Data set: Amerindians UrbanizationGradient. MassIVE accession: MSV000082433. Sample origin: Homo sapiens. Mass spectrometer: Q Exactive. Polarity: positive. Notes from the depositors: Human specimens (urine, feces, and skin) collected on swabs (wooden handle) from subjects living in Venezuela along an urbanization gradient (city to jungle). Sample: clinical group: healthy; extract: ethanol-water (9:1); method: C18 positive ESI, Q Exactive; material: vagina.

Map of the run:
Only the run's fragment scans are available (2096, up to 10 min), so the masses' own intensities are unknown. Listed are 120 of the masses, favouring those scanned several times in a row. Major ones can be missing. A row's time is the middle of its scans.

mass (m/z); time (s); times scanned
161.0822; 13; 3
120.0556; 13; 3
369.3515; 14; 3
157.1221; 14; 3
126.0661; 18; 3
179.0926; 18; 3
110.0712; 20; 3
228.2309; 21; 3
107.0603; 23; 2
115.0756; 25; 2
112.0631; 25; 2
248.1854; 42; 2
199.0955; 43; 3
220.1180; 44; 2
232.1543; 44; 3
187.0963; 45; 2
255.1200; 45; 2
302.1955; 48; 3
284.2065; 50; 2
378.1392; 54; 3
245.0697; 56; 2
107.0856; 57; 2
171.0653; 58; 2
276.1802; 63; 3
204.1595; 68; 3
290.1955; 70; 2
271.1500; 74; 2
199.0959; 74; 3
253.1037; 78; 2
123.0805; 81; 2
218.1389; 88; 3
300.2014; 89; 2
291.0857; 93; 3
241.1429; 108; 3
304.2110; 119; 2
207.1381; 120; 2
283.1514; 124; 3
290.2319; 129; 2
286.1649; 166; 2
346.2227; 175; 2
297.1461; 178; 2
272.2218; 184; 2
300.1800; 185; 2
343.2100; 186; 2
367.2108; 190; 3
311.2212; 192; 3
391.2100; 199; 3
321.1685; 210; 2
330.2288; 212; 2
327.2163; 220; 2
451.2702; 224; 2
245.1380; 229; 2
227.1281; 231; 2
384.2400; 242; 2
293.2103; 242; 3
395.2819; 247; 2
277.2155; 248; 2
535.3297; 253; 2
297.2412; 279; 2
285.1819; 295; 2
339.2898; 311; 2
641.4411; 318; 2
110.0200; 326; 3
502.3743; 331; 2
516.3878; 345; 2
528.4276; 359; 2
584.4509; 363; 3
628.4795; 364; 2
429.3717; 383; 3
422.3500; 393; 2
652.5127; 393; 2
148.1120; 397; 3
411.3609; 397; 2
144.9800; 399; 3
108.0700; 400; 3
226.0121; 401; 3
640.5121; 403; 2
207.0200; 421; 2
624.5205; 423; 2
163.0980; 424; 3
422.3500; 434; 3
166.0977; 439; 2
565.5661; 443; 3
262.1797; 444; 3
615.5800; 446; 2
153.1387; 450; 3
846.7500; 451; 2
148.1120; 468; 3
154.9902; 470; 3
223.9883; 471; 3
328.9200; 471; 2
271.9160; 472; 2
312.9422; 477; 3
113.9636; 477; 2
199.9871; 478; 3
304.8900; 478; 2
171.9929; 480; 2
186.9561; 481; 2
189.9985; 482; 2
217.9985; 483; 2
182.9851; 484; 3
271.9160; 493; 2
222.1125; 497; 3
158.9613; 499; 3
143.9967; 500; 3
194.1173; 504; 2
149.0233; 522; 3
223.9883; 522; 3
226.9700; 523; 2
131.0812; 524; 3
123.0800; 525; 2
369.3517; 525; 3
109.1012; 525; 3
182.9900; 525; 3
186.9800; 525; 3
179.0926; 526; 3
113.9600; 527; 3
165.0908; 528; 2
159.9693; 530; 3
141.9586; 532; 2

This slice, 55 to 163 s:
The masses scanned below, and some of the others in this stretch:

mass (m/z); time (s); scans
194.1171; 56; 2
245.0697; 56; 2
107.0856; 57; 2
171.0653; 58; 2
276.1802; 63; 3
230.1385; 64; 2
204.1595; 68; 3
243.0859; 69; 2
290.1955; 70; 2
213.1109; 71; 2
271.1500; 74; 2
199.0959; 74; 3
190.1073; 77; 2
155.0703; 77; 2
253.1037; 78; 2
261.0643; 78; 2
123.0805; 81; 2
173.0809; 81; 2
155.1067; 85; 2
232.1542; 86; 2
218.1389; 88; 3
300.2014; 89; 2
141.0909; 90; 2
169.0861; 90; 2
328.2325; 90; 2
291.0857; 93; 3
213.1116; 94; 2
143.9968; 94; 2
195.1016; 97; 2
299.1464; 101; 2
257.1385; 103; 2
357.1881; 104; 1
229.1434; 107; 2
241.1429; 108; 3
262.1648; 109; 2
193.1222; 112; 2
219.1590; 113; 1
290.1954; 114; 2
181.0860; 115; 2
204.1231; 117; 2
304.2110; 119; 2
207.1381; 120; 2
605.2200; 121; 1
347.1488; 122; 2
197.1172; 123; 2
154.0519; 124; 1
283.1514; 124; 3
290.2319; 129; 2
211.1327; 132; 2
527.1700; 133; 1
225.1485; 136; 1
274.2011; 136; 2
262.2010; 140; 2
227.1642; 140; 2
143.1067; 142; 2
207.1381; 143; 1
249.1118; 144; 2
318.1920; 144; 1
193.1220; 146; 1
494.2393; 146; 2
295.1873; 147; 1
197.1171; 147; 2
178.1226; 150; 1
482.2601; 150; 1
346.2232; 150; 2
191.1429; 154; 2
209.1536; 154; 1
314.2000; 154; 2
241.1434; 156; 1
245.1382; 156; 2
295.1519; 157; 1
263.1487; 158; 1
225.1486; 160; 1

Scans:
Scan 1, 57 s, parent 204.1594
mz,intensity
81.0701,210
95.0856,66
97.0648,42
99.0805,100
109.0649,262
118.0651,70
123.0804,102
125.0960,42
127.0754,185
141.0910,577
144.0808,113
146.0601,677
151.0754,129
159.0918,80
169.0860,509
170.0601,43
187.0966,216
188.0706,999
Ion formula probably C10H22NO3+. A better scan would help confirm this. Some main peaks are unassigned, so the spectrum may be mixed.

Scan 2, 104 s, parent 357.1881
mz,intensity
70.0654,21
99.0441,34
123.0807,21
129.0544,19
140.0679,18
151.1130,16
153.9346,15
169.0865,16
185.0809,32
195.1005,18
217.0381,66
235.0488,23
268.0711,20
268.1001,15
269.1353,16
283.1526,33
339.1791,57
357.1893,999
Mass differences fit H2O to 339.1791. Low-mass fragments fit 70.0654 C4H8N+. Commonly read as 70.0654 (proline immonium), though other structures fit.

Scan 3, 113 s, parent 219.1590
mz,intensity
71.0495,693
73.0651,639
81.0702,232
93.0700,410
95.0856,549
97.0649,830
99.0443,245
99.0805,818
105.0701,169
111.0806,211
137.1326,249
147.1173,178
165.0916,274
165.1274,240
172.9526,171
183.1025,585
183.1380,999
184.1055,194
Likely formula C11H22O4 ([M+H]+, ion C11H23O4+). Confidence 0.95.
Fragment ions: m/z 183.1380 C11H19O2+ loss of 2 H2O; m/z 165.1274 C11H17O+ loss of 3 H2O; m/z 147.1173 C11H15+; m/z 137.1326 C10H17+; m/z 111.0806 C7H11O+; m/z 105.0701 C8H9+; m/z 99.0805 C6H11O+ loss of C5H12O3; m/z 99.0443 C5H7O2+; m/z 97.0649 C6H9O+; m/z 95.0856 C7H11+; m/z 93.0700 C7H9+; m/z 81.0702 C6H9+; m/z 73.0651 C4H9O+ loss of C7H14O3; m/z 71.0495 C4H7O+ loss of C7H16O3

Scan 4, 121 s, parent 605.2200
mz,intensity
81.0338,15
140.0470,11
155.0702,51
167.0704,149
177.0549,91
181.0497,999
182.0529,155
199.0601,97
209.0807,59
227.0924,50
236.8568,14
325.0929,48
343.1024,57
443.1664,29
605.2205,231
Candidate ion formulas, none certain: C25H37N2O15+, score 0.15.

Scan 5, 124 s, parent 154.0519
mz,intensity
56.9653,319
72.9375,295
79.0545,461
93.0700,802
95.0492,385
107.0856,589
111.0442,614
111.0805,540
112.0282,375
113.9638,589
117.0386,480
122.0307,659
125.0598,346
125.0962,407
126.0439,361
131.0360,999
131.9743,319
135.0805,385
Low-mass fragments fit 111.0442 C6H7O2+, 95.0492 C6H7O+, 79.0545 C6H7+.

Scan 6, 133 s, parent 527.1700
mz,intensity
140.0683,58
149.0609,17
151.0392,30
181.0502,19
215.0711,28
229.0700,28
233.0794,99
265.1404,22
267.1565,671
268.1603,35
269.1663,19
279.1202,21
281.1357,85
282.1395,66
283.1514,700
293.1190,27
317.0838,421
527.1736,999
Likely formula C22H32O13 ([M+Na]+, ion C22H32NaO13+). Confidence 0.96.
Fragment ions: m/z 527.1736 precursor; m/z 317.0838 C11H18NaO9+; m/z 283.1514 C13H24NaO5+; m/z 281.1357 C13H22NaO5+; m/z 267.1565 C13H24NaO4+; m/z 233.0794 C11H14NaO4+; m/z 229.0700 C10H13O6+; m/z 151.0392 C8H7O3+

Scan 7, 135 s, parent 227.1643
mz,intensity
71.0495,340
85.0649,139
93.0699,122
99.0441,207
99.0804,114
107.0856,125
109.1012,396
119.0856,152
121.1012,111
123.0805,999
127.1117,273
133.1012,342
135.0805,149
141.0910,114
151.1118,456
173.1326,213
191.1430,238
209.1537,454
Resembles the [M+H]+ spectrum of 7-methylidene-10-oxo-4-propan-2-ylundec-5-enoic acid (C=C(C=CC(CCC(=O)O)C(C)C)CCC(C)=O, m/z 253.1798); the precursor differs by -C2H2. Likely C13H22O3, observed as [M+H]+. The scaffold is a hypothesis.
Fragment ions: m/z 209.1537 C13H21O2+ loss of H2O; m/z 191.1430 C13H19O+ loss of 2 H2O; m/z 173.1326 C13H17+ loss of 3 H2O; m/z 151.1118 C10H15O+ loss of C3H8O2; m/z 141.0910 C8H13O2+ loss of C5H10O; m/z 127.1117 C8H15O+ loss of C5H8O2; m/z 119.0856 C9H11+; m/z 109.1012 C8H13+ loss of C5H10O3; m/z 107.0856 C8H11+ loss of C5H12O3; m/z 99.0441 C5H7O2+ loss of C8H16O; m/z 93.0699 C7H9+ loss of C6H14O3; m/z 85.0649 C5H9O+ loss of C8H14O2; m/z 71.0495 C4H7O+ loss of C9H16O2

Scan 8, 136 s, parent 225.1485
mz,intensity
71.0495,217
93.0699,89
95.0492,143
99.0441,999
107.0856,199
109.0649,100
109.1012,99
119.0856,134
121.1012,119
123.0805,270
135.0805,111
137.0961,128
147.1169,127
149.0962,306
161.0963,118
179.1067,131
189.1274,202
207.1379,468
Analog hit: 7-methylidene-10-oxo-4-propan-2-ylundec-5-enoic acid | C=C(C=CC(CCC(=O)O)C(C)C)CCC(C)=O | [M+H]+ | delta -28.0313 | -C2H4. Ion C13H21O3+, neutral C13H20O3. The scaffold is a hypothesis.
Fragment ions: m/z 207.1379 C13H19O2+ loss of H2O; m/z 189.1274 C13H17O+ loss of 2 H2O; m/z 179.1067 C11H15O2+ loss of C2H6O; m/z 161.0963 C11H13O+; m/z 149.0962 C10H13O+ loss of C3H8O2; m/z 147.1169 C11H15+ loss of C2H6O3; m/z 137.0961 C9H13O+ loss of C4H8O2; m/z 119.0856 C9H11+ loss of C4H10O3; m/z 109.1012 C8H13+ loss of C5H8O3; m/z 109.0649 C7H9O+ loss of C6H12O2; m/z 107.0856 C8H11+ loss of C5H10O3; m/z 99.0441 C5H7O2+ loss of C8H14O; m/z 95.0492 C6H7O+ loss of C7H14O2; m/z 93.0699 C7H9+ loss of C6H12O3

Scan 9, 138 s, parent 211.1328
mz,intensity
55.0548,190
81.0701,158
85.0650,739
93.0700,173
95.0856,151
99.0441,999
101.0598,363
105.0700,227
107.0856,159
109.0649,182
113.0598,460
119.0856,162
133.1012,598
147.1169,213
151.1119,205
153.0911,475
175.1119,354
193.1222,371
The ion is C12H19O3+. Confidence 1.00.
Fragment ions: m/z 193.1222 C12H17O2+ loss of H2O; m/z 175.1119 C12H15O+ loss of 2 H2O; m/z 153.0911 C9H13O2+ loss of C3H6O; m/z 151.1119 C10H15O+ loss of C2H4O2; m/z 147.1169 C11H15+ loss of CH2O2 + H2O; m/z 119.0856 C9H11+ loss of C3H8O3; m/z 113.0598 C6H9O2+ loss of C6H10O; m/z 109.0649 C7H9O+ loss of C5H10O2; m/z 107.0856 C8H11+ loss of C4H8O3; m/z 105.0700 C8H9+ loss of C4H10O3; m/z 101.0598 C5H9O2+ loss of C7H10O; m/z 99.0441 C5H7O2+ loss of C7H12O; m/z 95.0856 C7H11+ loss of C5H8O3; m/z 93.0700 C7H9+ loss of C5H10O3; m/z 85.0650 C5H9O+ loss of C7H10O2; m/z 81.0701 C6H9+ loss of C6H10O3; m/z 55.0548 C4H7+ loss of C8H12O3

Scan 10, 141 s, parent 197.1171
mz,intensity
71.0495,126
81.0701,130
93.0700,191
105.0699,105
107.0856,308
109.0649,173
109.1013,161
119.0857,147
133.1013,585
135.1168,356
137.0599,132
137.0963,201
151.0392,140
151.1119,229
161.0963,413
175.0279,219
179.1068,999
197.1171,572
The ion is C11H17O3+. Confidence 1.00. Class: Benzofurans.
Fragment ions: m/z 197.1171 precursor; m/z 179.1068 C11H15O2+ loss of H2O; m/z 161.0963 C11H13O+ loss of 2 H2O; m/z 151.1119 C10H15O+ loss of CH2O2; m/z 137.0963 C9H13O+ loss of C2H4O2; m/z 137.0599 C8H9O2+ loss of C3H8O; m/z 135.1168 C10H15+ loss of CH2O3; m/z 119.0857 C9H11+ loss of C2H6O3; m/z 109.1013 C8H13+ loss of C3H4O3; m/z 109.0649 C7H9O+ loss of C4H8O2; m/z 107.0856 C8H11+ loss of C3H6O3; m/z 105.0699 C8H9+ loss of C3H8O3; m/z 93.0700 C7H9+ loss of C4H8O3; m/z 81.0701 C6H9+ loss of C5H8O3; m/z 71.0495 C4H7O+ loss of C7H10O2

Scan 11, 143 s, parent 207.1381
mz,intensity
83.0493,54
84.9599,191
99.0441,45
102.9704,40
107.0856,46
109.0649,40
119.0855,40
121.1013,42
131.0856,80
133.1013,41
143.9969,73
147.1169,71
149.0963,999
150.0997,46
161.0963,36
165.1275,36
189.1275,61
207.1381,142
The ion is C13H19O2+. May be an in-source fragment. Confidence 1.00.
Fragment ions: m/z 207.1381 precursor; m/z 189.1275 C13H17O+ loss of H2O; m/z 149.0963 C10H13O+ loss of C3H6O; m/z 147.1169 C11H15+ loss of C2H4O2; m/z 131.0856 C10H11+ loss of C3H8O2; m/z 119.0855 C9H11+ loss of C4H8O2; m/z 109.0649 C7H9O+ loss of C6H10O; m/z 107.0856 C8H11+ loss of C5H8O2; m/z 99.0441 C5H7O2+ loss of C8H12; m/z 83.0493 C5H7O+ loss of C8H12O

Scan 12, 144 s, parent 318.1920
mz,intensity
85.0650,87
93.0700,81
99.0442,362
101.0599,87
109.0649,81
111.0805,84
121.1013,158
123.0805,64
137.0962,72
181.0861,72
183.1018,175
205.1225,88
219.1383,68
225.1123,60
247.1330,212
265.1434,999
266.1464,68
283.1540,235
Likely formula C15H24O6 ([M+NH4]+, ion C15H28NO6+). Confidence 0.99.
Fragment ions: m/z 283.1540 C15H23O5+ loss of H2O + NH3; m/z 265.1434 C15H21O4+ loss of 2 H2O + NH3; m/z 247.1330 C15H19O3+; m/z 225.1123 C12H17O4+; m/z 219.1383 C14H19O2+; m/z 205.1225 C13H17O2+; m/z 183.1018 C10H15O3+ loss of C5H13NO3; m/z 137.0962 C9H13O+ loss of C6H15NO5; m/z 111.0805 C7H11O+; m/z 109.0649 C7H9O+; m/z 101.0599 C5H9O2+; m/z 99.0442 C5H7O2+; m/z 93.0700 C7H9+; m/z 85.0650 C5H9O+

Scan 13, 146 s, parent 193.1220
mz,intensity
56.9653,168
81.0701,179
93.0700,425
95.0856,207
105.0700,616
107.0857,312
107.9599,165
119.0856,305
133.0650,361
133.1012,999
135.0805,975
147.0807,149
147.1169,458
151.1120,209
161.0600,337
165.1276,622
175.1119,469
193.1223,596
The ion is C12H17O2+. Confidence 1.00.
Fragment ions: m/z 193.1223 precursor; m/z 175.1119 C12H15O+ loss of H2O; m/z 165.1276 C11H17O+ loss of CO; m/z 151.1120 C10H15O+ loss of C2H2O; m/z 147.1169 C11H15+ loss of CH2O2; m/z 147.0807 C10H11O+ loss of C2H6O; m/z 133.0650 C9H9O+ loss of C3H8O; m/z 119.0856 C9H11+ loss of C3H6O2; m/z 107.0857 C8H11+ loss of C4H6O2; m/z 105.0700 C8H9+ loss of C4H8O2; m/z 95.0856 C7H11+ loss of C5H6O2; m/z 93.0700 C7H9+ loss of C5H8O2; m/z 81.0701 C6H9+ loss of C6H8O2

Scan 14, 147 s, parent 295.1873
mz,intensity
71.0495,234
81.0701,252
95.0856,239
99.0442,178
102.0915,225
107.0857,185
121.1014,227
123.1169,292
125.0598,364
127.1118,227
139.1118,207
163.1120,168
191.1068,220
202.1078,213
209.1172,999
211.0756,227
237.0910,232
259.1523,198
Likely formula C15H28O4 ([M+Na]+, ion C15H28NaO4+). Another ion of the same compound would help confirm this. Confidence 0.80.
Fragment ions: m/z 139.1118 C9H15O+ loss of C6H13NaO3; m/z 127.1118 C8H15O+ loss of C7H13NaO3; m/z 125.0598 C7H9O2+; m/z 123.1169 C9H15+ loss of C6H13NaO4; m/z 107.0857 C8H11+; m/z 99.0442 C5H7O2+ loss of C10H21NaO2; m/z 95.0856 C7H11+; m/z 81.0701 C6H9+; m/z 71.0495 C4H7O+

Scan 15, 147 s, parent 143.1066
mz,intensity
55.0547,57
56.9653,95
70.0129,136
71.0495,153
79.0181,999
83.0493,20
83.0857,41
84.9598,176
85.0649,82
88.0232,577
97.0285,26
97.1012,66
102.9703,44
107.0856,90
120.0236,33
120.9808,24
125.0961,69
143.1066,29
Likely formula C8H14O2 ([M+H]+, ion C8H15O2+). Some main peaks are unassigned, so the spectrum may be mixed.

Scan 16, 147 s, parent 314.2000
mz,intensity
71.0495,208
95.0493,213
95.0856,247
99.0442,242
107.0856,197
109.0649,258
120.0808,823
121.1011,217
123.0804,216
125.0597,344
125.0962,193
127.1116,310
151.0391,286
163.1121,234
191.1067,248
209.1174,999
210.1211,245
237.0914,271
Low-mass fragments fit 163.1121 C11H15O+, 120.0808 C8H10N+, 109.0649 C7H9O+, 107.0856 C8H11+, 99.0442 C5H7O2+, 95.0856 C7H11+, 95.0493 C6H7O+, 71.0495 C4H7O+. Commonly read as 120.0808 (phenylalanine immonium), though other structures fit.

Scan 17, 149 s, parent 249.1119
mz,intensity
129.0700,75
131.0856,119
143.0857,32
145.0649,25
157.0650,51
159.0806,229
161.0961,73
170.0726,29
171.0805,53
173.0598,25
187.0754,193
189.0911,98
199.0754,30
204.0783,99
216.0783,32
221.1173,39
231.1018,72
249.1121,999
The ion is C14H17O4+. Confidence 1.00.
Fragment ions: m/z 249.1121 precursor; m/z 231.1018 C14H15O3+ loss of H2O; m/z 221.1173 C13H17O3+ loss of CO; m/z 216.0783 C13H12O3+•; m/z 204.0783 C12H12O3+•; m/z 199.0754 C13H11O2+; m/z 189.0911 C12H13O2+ loss of C2H4O2; m/z 187.0754 C12H11O2+ loss of C2H6O2; m/z 173.0598 C11H9O2+ loss of C3H8O2; m/z 171.0805 C12H11O+ loss of C2H6O3; m/z 170.0726 C12H10O+•; m/z 161.0961 C11H13O+ loss of C3H4O3; m/z 159.0806 C11H11O+ loss of C3H6O3; m/z 157.0650 C11H9O+ loss of C3H8O3; m/z 145.0649 C10H9O+ loss of C4H8O3; m/z 143.0857 C11H11+ loss of C3H6O4; m/z 131.0856 C10H11+ loss of C4H6O4; m/z 129.0700 C10H9+ loss of C4H8O4

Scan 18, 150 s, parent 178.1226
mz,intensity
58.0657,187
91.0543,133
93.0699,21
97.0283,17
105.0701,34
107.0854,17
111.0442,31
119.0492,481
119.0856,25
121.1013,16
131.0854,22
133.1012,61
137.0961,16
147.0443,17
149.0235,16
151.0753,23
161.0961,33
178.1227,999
The ion is C11H16NO+. Confidence 1.00.
Fragment ions: m/z 178.1227 precursor; m/z 161.0961 C11H13O+ loss of NH3; m/z 131.0854 C10H11+ loss of CH5NO; m/z 119.0856 C9H11+ loss of C2H5NO; m/z 119.0492 C8H7O+ loss of C3H9N; m/z 105.0701 C8H9+ loss of C3H7NO; m/z 93.0699 C7H9+ loss of C4H7NO; m/z 91.0543 C7H7+ loss of C4H9NO; m/z 58.0657 C3H8N+ loss of C8H8O
Candidates for C11H16NO [M]+, with the chance of each: 0.16 (2-formylphenyl)methyl-trimethylazanium, C[N+](C)(C)Cc1ccccc1C=O; 0.09 trimethyl(phenacyl)azanium, C[N+](C)(C)CC(=O)c1ccccc1; 0.06 (3-formylphenyl)methyl-trimethylazanium, C[N+](C)(C)Cc1cccc(C=O)c1; 0.69 not listed

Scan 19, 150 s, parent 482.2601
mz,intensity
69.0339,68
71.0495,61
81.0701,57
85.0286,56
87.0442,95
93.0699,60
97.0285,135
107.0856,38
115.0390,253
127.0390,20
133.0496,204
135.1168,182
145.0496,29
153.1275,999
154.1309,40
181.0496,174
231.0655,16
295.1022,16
Level 3: related to the [M+NH4]+ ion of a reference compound, CC(O)C=CC1C(C)CC(OC2OC(COC3OCC(O)(CO)C3O)C(O)C(O)C2O)CC1(C)C, with -C3H6 (-42.0470 Da). So [M+NH4]+ of C21H36O11. The formula is firmer than the structure.
Fragment ions: m/z 295.1022 C11H19O9+ loss of C10H21NO2; m/z 153.1275 C10H17O+; m/z 145.0496 C6H9O4+; m/z 135.1168 C10H15+; m/z 133.0496 C5H9O4+; m/z 127.0390 C6H7O3+; m/z 115.0390 C5H7O3+; m/z 107.0856 C8H11+; m/z 97.0285 C5H5O2+; m/z 93.0699 C7H9+; m/z 87.0442 C4H7O2+; m/z 85.0286 C4H5O2+; m/z 81.0701 C6H9+; m/z 69.0339 C4H5O+

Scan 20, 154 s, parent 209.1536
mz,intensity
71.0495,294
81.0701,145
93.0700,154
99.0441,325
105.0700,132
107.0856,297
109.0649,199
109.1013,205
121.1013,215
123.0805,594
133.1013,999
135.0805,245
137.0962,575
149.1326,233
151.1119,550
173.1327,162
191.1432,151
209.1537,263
The ion is C13H21O2+. Confidence 1.00.
Fragment ions: m/z 209.1537 precursor; m/z 191.1432 C13H19O+ loss of H2O; m/z 173.1327 C13H17+ loss of 2 H2O; m/z 151.1119 C10H15O+ loss of C3H6O; m/z 149.1326 C11H17+ loss of C2H4O2; m/z 137.0962 C9H13O+ loss of C4H8O; m/z 109.1013 C8H13+ loss of C5H8O2; m/z 109.0649 C7H9O+ loss of C6H12O; m/z 107.0856 C8H11+ loss of C5H10O2; m/z 105.0700 C8H9+ loss of C5H12O2; m/z 99.0441 C5H7O2+ loss of C8H14; m/z 93.0700 C7H9+ loss of C6H12O2; m/z 81.0701 C6H9+ loss of C7H12O2; m/z 71.0495 C4H7O+ loss of C9H14O

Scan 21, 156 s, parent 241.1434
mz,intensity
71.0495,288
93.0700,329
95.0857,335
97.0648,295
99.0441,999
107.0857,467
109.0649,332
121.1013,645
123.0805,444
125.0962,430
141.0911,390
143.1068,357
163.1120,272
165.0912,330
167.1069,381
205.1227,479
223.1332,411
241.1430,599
The ion is C13H21O4+. Confidence 0.99.
Fragment ions: m/z 241.1430 precursor; m/z 223.1332 C13H19O3+ loss of H2O; m/z 205.1227 C13H17O2+ loss of 2 H2O; m/z 167.1069 C10H15O2+ loss of C3H6O2; m/z 165.0912 C10H13O2+ loss of C3H8O2; m/z 163.1120 C11H15O+ loss of C2H6O3; m/z 143.1068 C8H15O2+ loss of C5H6O2; m/z 141.0911 C8H13O2+ loss of C5H8O2; m/z 109.0649 C7H9O+ loss of C6H12O3; m/z 107.0857 C8H11+ loss of C5H10O4; m/z 99.0441 C5H7O2+ loss of C8H14O2; m/z 97.0648 C6H9O+ loss of C7H12O3; m/z 95.0857 C7H11+ loss of C6H10O4; m/z 93.0700 C7H9+ loss of C6H12O4; m/z 71.0495 C4H7O+ loss of C9H14O3

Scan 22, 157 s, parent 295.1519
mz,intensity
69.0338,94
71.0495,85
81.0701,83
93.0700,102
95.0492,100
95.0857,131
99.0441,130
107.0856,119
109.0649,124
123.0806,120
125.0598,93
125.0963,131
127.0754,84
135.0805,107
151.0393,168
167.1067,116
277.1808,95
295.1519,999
The ion is C14H24NaO5+. Another ion of the same compound would help confirm this. Confidence 0.95.
Fragment ions: m/z 295.1519 precursor; m/z 167.1067 C10H15O2+ loss of C4H9NaO3; m/z 151.0393 C8H7O3+; m/z 127.0754 C7H11O2+ loss of C7H13NaO3; m/z 125.0598 C7H9O2+ loss of C7H15NaO3; m/z 109.0649 C7H9O+ loss of C7H15NaO4; m/z 107.0856 C8H11+ loss of C6H13NaO5; m/z 99.0441 C5H7O2+ loss of C9H17NaO3; m/z 95.0857 C7H11+; m/z 95.0492 C6H7O+; m/z 93.0700 C7H9+; m/z 81.0701 C6H9+; m/z 71.0495 C4H7O+; m/z 69.0338 C4H5O+

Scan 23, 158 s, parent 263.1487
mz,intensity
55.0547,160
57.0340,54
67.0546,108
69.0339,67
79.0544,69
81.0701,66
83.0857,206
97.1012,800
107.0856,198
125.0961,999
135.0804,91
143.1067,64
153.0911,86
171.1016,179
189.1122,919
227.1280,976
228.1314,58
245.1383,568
[M+H]+ of C12H22O6. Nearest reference: MG 9:1;O2; the fit is partial.
Fragment ions: m/z 245.1383 C12H21O5+ loss of H2O; m/z 227.1280 C12H19O4+ loss of 2 H2O; m/z 189.1122 C9H17O4+ loss of C3H6O2; m/z 171.1016 C9H15O3+ loss of C3H8O3; m/z 153.0911 C9H13O2+; m/z 143.1067 C8H15O2+ loss of C4H8O4; m/z 107.0856 C8H11+; m/z 97.1012 C7H13+ loss of C5H10O6; m/z 83.0857 C6H11+ loss of C6H12O6; m/z 81.0701 C6H9+ loss of C6H14O6; m/z 79.0544 C6H7+; m/z 69.0339 C4H5O+ loss of C8H18O5; m/z 67.0546 C5H7+ loss of C7H16O6; m/z 57.0340 C3H5O+; m/z 55.0547 C4H7+

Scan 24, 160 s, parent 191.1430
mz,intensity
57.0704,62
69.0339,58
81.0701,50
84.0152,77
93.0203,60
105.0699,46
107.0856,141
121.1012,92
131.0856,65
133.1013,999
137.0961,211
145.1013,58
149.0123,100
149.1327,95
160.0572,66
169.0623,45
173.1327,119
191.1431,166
The ion is C13H19O+. Confidence 1.00.
Fragment ions: m/z 191.1431 precursor; m/z 173.1327 C13H17+ loss of H2O; m/z 149.1327 C11H17+ loss of C2H2O; m/z 145.1013 C11H13+ loss of C2H6O; m/z 137.0961 C9H13O+ loss of C4H6; m/z 131.0856 C10H11+ loss of C3H8O; m/z 107.0856 C8H11+ loss of C5H8O; m/z 105.0699 C8H9+ loss of C5H10O; m/z 81.0701 C6H9+ loss of C7H10O; m/z 69.0339 C4H5O+ loss of C9H14; m/z 57.0704 C4H9+ loss of C9H10O

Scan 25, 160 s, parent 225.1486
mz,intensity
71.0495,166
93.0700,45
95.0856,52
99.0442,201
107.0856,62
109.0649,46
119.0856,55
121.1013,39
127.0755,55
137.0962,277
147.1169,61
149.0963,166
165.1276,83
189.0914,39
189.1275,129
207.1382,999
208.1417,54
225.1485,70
The ion is C13H21O3+. Confidence 1.00.
Fragment ions: m/z 225.1485 precursor; m/z 207.1382 C13H19O2+ loss of H2O; m/z 189.1275 C13H17O+ loss of 2 H2O; m/z 165.1276 C11H17O+ loss of C2H4O2; m/z 149.0963 C10H13O+ loss of C3H8O2; m/z 147.1169 C11H15+ loss of C2H6O3; m/z 137.0962 C9H13O+ loss of C4H8O2; m/z 127.0755 C7H11O2+ loss of C6H10O; m/z 119.0856 C9H11+ loss of C4H10O3; m/z 109.0649 C7H9O+ loss of C6H12O2; m/z 107.0856 C8H11+ loss of C5H10O3; m/z 99.0442 C5H7O2+ loss of C8H14O; m/z 95.0856 C7H11+ loss of C6H10O3; m/z 93.0700 C7H9+ loss of C6H12O3; m/z 71.0495 C4H7O+ loss of C9H14O2

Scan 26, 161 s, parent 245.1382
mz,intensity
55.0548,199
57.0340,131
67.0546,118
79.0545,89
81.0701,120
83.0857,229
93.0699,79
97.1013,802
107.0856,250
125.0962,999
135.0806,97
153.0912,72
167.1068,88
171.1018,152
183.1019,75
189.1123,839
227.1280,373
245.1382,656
Comes out with scan 23, and together they fit one molecule, C12H22O6, as [M+H]+ there and [M+H-H2O]+ here. So this ion is probably C12H21O5+.
Fragment ions: m/z 245.1382 precursor; m/z 227.1280 C12H19O4+ loss of H2O; m/z 189.1123 C9H17O4+ loss of C3H4O; m/z 183.1019 C10H15O3+ loss of C2H6O2; m/z 171.1018 C9H15O3+ loss of C3H6O2; m/z 167.1068 C10H15O2+ loss of C2H6O3; m/z 153.0912 C9H13O2+ loss of C3H8O3; m/z 107.0856 C8H11+ loss of C4H10O5; m/z 97.1013 C7H13+ loss of C5H8O5; m/z 93.0699 C7H9+ loss of C5H12O5; m/z 83.0857 C6H11+ loss of C6H10O5; m/z 81.0701 C6H9+ loss of C6H12O5; m/z 79.0545 C6H7+ loss of C6H14O5; m/z 67.0546 C5H7+ loss of C7H14O5; m/z 57.0340 C3H5O+ loss of C9H16O4; m/z 55.0548 C4H7+ loss of C8H14O5

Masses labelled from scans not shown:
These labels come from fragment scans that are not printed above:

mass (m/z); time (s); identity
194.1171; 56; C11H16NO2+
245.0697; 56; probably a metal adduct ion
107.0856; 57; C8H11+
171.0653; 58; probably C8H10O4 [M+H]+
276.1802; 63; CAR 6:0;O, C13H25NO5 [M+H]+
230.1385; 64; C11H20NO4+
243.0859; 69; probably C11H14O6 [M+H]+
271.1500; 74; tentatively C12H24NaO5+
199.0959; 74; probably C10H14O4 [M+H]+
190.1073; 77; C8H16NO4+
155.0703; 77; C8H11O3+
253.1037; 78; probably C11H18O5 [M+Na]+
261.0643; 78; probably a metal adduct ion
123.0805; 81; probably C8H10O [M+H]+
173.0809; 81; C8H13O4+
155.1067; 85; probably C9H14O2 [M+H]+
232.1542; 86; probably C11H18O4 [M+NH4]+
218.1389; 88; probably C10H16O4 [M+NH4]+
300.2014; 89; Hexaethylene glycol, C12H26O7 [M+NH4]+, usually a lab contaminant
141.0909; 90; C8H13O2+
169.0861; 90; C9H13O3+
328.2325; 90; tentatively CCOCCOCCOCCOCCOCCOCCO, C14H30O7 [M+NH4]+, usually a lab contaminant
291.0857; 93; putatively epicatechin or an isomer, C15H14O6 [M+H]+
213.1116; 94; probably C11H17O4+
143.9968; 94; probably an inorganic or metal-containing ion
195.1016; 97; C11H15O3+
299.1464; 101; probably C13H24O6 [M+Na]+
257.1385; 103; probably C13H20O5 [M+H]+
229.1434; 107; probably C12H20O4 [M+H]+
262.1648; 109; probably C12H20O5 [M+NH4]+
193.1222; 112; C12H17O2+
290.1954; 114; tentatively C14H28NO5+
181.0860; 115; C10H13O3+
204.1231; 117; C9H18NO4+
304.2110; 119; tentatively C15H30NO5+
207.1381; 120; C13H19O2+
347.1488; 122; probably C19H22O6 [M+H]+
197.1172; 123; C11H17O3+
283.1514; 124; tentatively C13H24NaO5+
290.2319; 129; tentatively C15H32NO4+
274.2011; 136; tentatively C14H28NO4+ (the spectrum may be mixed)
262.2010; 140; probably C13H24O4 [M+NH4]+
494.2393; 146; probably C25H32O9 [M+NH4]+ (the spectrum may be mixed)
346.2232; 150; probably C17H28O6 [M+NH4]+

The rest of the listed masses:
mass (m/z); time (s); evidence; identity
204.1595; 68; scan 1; tentatively C10H22NO3+ (the spectrum may be mixed)
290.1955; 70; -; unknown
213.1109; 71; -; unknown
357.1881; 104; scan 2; unknown
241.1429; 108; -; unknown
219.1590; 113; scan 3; probably C11H22O4 [M+H]+
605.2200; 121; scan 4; unknown
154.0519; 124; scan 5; unknown
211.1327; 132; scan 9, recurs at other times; C12H19O3+ (perhaps background, or a peak's tail)
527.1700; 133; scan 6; probably C22H32O13 [M+Na]+
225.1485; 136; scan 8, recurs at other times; probably C13H20O3 [M+H]+ (perhaps background, or a peak's tail)
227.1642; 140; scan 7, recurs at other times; probably C13H22O3 [M+H]+ (perhaps background, or a peak's tail)
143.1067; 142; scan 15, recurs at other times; probably C8H14O2 [M+H]+ (the spectrum may be mixed) (perhaps background, or a peak's tail)
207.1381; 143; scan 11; C13H19O2+
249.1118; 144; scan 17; C14H17O4+
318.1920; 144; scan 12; probably C15H24O6 [M+NH4]+
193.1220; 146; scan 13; C12H17O2+
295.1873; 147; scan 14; probably C15H28O4 [M+Na]+
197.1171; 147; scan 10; C11H17O3+
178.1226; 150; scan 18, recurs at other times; C11H16NO+ (perhaps background, or a peak's tail)
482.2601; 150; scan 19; probably C21H36O11 [M+NH4]+
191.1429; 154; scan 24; C13H19O+
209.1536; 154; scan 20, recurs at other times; C13H21O2+ (perhaps background, or a peak's tail)
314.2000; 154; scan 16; unknown
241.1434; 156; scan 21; C13H21O4+
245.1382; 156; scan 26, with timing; probably [M+H-H2O]+ of the molecule that gives 263.1487 (tentatively MG 9:1;O2 or an isomer)
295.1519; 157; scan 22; probably C14H24NaO5+
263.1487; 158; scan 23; tentatively MG 9:1;O2 or an isomer, C12H22O6 [M+H]+
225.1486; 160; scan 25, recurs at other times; C13H21O3+ (perhaps background, or a peak's tail)

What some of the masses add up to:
- At 158 s, 2 masses probably come from one molecule, tentatively MG 9:1;O2 or an isomer (C12H22O6): 263.1487 [M+H]+ and 245.1382 [M+H-H2O]+.